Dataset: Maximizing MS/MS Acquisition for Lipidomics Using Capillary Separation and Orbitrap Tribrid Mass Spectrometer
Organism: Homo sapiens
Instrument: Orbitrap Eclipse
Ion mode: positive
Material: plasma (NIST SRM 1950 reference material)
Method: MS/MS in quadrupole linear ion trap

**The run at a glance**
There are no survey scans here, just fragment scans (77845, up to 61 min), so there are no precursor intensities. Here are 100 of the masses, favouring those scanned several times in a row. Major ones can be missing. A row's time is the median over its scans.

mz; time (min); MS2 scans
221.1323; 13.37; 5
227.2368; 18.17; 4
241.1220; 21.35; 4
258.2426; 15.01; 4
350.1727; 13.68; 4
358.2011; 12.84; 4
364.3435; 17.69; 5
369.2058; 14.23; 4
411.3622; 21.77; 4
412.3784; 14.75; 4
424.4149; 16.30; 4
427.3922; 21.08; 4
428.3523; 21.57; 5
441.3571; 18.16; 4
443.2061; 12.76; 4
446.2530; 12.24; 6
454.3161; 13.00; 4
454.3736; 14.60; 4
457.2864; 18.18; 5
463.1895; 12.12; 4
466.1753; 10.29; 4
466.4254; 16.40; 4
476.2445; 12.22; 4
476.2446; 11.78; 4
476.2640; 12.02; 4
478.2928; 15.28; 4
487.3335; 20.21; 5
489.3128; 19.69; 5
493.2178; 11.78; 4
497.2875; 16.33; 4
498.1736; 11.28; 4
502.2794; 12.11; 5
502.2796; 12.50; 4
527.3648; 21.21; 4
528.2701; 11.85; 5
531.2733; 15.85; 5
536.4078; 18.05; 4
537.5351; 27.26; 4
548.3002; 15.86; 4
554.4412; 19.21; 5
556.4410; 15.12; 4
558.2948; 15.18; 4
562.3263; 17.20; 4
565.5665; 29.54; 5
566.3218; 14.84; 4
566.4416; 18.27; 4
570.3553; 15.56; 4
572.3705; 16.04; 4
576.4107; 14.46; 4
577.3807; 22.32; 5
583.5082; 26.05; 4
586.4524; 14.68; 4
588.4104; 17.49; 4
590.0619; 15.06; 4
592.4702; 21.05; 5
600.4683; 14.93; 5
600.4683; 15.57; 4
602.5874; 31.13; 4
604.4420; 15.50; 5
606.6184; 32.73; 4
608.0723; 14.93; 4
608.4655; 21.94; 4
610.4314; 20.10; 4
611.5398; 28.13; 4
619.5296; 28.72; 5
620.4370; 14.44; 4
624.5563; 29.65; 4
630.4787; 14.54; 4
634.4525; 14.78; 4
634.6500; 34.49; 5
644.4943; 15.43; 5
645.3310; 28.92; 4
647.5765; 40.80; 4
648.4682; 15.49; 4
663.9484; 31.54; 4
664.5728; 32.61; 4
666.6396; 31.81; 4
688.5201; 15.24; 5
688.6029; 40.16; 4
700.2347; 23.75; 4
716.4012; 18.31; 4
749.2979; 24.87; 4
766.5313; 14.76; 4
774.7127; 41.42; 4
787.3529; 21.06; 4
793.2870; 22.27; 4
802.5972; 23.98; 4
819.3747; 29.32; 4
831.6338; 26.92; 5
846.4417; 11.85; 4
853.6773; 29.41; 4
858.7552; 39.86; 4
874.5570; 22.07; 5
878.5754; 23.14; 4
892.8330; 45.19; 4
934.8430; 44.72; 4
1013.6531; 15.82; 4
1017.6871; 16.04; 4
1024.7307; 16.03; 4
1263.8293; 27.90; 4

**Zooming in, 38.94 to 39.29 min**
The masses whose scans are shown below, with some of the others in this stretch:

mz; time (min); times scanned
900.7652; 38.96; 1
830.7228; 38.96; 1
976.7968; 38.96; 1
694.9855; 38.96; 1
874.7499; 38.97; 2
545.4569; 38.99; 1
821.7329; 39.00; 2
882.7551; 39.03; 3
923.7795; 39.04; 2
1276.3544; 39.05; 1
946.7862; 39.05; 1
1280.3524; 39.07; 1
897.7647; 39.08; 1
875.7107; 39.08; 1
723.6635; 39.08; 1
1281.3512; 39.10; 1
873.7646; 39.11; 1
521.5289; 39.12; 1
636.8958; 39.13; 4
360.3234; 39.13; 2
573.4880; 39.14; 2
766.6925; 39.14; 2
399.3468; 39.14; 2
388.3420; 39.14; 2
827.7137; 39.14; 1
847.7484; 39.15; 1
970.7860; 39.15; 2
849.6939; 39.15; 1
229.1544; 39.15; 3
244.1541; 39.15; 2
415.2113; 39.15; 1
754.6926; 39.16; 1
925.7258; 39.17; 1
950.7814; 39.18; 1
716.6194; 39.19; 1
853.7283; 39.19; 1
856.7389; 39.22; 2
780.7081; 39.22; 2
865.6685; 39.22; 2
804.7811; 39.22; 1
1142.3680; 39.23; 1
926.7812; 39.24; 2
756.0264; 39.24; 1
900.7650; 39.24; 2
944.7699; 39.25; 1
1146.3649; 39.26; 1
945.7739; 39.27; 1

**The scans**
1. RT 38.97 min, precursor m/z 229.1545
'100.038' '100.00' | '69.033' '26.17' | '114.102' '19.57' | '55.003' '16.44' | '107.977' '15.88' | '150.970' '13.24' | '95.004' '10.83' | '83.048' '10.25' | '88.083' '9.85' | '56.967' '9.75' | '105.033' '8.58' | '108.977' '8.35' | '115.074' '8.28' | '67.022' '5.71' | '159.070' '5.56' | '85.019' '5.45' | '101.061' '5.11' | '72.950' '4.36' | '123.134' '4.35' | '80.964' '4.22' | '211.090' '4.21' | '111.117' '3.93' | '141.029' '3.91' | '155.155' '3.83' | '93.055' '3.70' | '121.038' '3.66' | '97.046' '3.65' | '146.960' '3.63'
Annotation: Ion formula probably C11H21N2O3+. This scan alone may not settle the call. (p = 0.79)

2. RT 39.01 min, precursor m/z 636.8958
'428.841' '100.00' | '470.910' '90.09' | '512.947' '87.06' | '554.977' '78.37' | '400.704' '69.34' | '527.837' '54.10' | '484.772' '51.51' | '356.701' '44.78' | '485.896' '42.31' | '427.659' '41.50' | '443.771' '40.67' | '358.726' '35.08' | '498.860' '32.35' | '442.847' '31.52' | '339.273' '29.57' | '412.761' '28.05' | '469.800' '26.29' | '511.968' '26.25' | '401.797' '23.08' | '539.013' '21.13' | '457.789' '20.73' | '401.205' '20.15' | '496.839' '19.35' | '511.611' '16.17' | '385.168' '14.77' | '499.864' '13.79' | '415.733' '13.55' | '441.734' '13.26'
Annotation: Reads as inorganic or metal-containing ion. (p = 0.65)

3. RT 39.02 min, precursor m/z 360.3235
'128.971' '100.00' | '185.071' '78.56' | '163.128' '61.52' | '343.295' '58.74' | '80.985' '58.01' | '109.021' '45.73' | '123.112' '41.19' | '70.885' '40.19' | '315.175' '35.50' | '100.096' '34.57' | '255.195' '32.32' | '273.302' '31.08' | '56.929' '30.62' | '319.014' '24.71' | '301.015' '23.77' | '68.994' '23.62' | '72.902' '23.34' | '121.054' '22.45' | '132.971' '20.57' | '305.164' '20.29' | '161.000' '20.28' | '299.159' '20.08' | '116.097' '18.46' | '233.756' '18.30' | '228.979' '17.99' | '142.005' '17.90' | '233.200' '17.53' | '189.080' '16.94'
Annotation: Losses from the precursor: NH3 to 343.295.

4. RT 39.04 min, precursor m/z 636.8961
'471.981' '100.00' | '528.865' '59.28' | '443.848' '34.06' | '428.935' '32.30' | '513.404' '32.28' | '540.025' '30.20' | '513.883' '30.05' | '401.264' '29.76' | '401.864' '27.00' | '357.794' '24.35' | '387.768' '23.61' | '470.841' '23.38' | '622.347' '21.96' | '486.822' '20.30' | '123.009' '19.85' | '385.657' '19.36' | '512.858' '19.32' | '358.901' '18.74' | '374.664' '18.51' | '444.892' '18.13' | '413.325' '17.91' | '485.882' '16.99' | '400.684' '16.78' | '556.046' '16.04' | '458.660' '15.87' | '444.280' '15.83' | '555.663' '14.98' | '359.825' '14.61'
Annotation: Reads as inorganic or metal-containing ion. (p = 0.65)

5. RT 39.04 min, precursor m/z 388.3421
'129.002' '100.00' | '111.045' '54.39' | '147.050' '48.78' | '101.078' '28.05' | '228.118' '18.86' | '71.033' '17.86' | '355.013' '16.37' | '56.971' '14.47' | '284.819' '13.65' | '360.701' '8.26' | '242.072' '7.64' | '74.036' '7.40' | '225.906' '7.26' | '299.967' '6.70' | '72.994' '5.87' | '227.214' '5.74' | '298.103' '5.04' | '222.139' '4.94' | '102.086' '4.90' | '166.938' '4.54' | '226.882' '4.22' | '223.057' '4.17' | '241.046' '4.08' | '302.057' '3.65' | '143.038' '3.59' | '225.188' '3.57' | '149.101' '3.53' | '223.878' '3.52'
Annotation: Ion formula probably C22H46NO4+. Much of the strong signal is not assigned to this ion.

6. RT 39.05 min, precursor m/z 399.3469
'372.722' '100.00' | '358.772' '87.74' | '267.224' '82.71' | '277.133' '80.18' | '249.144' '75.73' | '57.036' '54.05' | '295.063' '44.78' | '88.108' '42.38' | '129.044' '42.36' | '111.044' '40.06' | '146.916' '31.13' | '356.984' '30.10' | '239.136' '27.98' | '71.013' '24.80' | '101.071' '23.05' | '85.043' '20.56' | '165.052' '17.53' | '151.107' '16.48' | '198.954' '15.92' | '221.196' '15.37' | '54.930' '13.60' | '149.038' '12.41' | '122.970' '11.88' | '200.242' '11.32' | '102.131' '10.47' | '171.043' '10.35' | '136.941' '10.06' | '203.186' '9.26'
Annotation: Ion formula probably C24H47O4+. Much of the strong signal is not assigned to this ion.

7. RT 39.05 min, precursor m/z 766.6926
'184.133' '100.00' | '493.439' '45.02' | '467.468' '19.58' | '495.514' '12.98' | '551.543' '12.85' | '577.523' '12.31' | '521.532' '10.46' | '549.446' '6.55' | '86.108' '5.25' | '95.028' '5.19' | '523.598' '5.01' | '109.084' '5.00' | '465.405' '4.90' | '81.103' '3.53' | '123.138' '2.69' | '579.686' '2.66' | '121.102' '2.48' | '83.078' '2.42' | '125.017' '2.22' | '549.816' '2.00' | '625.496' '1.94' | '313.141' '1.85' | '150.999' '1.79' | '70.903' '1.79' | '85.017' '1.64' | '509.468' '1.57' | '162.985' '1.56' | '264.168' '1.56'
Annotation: Ion formula probably C47H92NO6+. (p = 0.74) Likely class: Glycerolipids.

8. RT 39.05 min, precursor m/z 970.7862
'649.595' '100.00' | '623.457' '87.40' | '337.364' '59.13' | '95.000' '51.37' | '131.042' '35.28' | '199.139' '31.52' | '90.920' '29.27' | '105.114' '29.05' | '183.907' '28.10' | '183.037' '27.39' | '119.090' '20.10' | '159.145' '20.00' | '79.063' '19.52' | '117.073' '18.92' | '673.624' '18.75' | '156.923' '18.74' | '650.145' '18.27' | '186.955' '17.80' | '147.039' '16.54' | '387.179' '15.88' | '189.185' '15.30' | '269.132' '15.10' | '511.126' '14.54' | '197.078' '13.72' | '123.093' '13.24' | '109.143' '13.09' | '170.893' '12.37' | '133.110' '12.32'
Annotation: Composition C63H104NO6+; not identified further. Much of the strong signal is not assigned to this ion.

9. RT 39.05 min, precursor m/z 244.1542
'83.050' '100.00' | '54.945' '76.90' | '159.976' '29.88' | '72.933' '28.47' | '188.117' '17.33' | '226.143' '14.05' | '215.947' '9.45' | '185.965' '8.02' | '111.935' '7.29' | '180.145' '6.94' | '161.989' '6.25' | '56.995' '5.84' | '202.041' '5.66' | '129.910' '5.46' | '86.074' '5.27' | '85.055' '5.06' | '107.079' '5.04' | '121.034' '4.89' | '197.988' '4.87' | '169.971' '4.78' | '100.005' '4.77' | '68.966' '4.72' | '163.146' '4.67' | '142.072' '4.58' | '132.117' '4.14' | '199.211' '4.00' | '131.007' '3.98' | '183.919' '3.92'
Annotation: Losses from the precursor: H2O to 226.143. Ion formula probably C12H22NO4+.

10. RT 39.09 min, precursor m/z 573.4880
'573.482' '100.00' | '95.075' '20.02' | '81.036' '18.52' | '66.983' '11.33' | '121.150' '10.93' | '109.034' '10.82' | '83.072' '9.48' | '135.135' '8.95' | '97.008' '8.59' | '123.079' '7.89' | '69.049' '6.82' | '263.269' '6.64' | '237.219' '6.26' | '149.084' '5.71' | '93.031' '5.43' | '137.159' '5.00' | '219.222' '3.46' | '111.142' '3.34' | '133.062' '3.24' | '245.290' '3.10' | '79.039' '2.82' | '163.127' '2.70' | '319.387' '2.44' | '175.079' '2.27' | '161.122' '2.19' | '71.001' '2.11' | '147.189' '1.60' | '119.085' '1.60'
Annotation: No annotation.

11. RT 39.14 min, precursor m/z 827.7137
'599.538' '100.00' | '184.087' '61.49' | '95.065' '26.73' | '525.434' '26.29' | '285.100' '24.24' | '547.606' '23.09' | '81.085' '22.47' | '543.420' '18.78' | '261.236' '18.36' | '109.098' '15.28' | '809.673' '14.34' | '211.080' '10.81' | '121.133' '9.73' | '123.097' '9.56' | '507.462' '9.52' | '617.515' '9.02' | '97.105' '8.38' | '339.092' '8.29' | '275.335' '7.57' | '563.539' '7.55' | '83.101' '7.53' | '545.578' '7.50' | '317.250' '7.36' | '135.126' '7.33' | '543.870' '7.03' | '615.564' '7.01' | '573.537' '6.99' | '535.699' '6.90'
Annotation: Ion formula probably C53H95O6+.

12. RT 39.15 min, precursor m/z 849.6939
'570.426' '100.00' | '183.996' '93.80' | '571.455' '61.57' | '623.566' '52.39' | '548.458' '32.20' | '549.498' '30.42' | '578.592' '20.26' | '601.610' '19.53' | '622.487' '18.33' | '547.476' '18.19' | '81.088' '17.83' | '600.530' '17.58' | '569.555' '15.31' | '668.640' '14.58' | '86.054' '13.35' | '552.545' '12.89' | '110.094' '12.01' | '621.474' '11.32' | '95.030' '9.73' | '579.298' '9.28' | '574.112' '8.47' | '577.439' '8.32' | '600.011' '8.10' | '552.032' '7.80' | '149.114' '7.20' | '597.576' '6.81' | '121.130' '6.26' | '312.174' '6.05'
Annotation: Composition C53H94NaO6+; not identified further. This scan alone may not settle the call.

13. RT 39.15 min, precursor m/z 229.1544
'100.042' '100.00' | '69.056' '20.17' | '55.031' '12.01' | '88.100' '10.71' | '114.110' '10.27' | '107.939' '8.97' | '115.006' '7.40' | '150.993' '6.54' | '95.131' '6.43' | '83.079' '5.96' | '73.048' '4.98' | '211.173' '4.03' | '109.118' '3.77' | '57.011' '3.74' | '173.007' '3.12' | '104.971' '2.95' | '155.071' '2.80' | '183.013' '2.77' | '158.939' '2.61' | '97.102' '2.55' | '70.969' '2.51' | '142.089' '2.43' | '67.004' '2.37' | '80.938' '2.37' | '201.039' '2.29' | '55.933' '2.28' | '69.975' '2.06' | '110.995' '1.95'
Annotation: Ion formula probably C11H21N2O3+. This scan alone may not settle the call. Much of the strong signal is not assigned to this ion.

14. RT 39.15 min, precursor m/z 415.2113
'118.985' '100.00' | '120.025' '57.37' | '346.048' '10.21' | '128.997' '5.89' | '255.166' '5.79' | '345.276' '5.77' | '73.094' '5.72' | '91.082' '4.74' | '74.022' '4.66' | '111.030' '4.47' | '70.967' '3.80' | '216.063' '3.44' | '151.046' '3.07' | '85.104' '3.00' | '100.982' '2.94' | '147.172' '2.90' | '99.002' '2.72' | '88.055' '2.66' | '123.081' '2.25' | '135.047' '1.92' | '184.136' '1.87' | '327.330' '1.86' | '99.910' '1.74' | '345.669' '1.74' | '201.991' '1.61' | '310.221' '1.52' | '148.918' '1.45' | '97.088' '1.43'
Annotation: Ion formula probably C24H31O6+. This scan alone may not settle the call. Much of the strong signal is not assigned to this ion.

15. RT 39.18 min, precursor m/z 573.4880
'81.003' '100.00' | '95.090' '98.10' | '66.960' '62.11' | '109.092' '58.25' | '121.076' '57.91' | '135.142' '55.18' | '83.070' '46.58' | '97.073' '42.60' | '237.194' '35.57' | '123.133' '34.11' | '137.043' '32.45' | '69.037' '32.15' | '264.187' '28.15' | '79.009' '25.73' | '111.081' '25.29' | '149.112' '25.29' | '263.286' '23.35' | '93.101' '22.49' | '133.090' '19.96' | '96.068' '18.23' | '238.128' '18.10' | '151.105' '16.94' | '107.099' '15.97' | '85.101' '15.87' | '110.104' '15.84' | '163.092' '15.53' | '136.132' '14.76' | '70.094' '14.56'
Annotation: No confident match or formula.

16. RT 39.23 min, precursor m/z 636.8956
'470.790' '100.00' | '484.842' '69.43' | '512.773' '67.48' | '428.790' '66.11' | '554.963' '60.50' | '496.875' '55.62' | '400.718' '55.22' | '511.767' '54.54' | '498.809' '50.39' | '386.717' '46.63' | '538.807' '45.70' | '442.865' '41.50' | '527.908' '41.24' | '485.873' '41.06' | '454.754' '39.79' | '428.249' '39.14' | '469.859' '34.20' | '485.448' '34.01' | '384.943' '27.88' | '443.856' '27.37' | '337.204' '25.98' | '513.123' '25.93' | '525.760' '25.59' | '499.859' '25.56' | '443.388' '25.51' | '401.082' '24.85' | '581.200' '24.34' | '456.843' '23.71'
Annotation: Reads as inorganic or metal-containing ion. (p = 0.65)

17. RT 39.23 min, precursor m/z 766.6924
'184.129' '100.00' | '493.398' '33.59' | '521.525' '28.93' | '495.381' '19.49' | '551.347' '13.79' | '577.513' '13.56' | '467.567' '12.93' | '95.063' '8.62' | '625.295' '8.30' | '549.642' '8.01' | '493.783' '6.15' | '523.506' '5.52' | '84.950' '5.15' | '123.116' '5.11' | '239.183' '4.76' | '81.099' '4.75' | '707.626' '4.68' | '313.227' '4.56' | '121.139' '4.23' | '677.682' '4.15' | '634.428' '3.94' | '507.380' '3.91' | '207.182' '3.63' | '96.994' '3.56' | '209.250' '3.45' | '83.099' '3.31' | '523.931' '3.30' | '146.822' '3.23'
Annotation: Ion formula probably C47H92NO6+. Much of the strong signal is not assigned to this ion.

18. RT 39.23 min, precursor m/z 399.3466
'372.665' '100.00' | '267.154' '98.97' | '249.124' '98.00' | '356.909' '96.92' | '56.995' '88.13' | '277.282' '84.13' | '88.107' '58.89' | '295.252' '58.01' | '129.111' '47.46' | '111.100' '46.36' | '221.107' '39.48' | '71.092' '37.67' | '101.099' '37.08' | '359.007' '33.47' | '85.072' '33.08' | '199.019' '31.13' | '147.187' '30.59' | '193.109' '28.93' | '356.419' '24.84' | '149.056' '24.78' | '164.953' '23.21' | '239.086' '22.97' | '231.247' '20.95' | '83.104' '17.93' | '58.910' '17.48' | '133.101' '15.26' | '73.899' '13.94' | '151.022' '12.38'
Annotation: No confident match or formula.

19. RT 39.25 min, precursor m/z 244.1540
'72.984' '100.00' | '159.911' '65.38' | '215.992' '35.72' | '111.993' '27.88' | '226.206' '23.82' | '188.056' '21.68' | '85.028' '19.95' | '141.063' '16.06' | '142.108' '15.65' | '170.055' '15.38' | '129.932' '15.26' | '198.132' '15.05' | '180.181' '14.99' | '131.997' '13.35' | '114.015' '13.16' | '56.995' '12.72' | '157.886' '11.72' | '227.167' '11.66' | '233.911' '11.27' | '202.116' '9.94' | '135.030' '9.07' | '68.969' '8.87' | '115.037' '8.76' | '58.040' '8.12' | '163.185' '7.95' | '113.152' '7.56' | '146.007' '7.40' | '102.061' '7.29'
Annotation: Ion formula probably C12H22NO4+. This scan alone may not settle the call. Much of the strong signal is not assigned to this ion.

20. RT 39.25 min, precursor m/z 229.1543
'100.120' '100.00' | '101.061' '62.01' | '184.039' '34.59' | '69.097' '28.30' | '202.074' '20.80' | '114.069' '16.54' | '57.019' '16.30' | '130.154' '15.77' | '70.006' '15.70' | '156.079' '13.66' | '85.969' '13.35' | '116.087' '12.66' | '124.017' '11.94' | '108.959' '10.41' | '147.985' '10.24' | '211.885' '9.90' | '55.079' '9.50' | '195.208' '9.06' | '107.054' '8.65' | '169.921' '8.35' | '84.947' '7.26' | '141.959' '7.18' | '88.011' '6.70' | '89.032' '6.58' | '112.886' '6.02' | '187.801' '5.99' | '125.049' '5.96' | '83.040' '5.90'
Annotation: Ion formula probably C11H21N2O3+. This scan alone may not settle the call. Much of the strong signal is not assigned to this ion.

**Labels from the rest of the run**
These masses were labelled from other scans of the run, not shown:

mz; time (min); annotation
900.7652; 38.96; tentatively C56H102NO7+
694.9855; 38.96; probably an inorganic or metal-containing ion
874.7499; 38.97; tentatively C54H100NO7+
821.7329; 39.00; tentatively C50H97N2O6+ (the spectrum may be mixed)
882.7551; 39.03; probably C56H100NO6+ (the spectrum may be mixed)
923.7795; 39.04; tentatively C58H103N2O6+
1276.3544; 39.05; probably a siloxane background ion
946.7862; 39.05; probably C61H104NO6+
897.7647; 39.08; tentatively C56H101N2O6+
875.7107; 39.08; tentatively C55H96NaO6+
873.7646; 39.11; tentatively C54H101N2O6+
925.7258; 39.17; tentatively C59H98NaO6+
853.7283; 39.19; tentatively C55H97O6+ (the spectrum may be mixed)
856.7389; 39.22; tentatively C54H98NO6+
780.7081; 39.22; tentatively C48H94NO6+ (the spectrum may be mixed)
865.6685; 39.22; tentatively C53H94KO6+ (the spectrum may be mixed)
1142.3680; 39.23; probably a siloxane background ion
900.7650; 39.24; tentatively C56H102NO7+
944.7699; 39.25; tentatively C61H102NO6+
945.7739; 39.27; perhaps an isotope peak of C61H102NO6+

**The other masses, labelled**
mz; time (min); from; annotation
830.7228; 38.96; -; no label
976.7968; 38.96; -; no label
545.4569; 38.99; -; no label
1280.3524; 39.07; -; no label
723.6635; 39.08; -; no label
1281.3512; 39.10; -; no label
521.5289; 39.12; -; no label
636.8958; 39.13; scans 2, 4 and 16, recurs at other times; probably an inorganic or metal-containing ion (perhaps background, or a peak's tail)
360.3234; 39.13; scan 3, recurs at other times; no label (perhaps background, or a peak's tail)
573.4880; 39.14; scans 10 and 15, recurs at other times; no label (perhaps background, or a peak's tail)
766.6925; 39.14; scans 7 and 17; tentatively C47H92NO6+
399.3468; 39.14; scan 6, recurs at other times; tentatively C24H47O4+ (the spectrum may be mixed) (perhaps background, or a peak's tail)
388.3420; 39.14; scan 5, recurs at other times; tentatively C22H46NO4+ (the spectrum may be mixed) (perhaps background, or a peak's tail)
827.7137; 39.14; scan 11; tentatively C53H95O6+
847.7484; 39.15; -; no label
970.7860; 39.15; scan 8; probably C63H104NO6+ (the spectrum may be mixed)
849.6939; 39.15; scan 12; probably C53H94NaO6+
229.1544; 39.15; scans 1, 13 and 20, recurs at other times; tentatively C11H21N2O3+ (perhaps background, or a peak's tail)
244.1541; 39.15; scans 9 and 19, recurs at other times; tentatively C12H22NO4+ (perhaps background, or a peak's tail)
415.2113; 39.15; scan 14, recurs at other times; tentatively C24H31O6+ (the spectrum may be mixed) (perhaps background, or a peak's tail)
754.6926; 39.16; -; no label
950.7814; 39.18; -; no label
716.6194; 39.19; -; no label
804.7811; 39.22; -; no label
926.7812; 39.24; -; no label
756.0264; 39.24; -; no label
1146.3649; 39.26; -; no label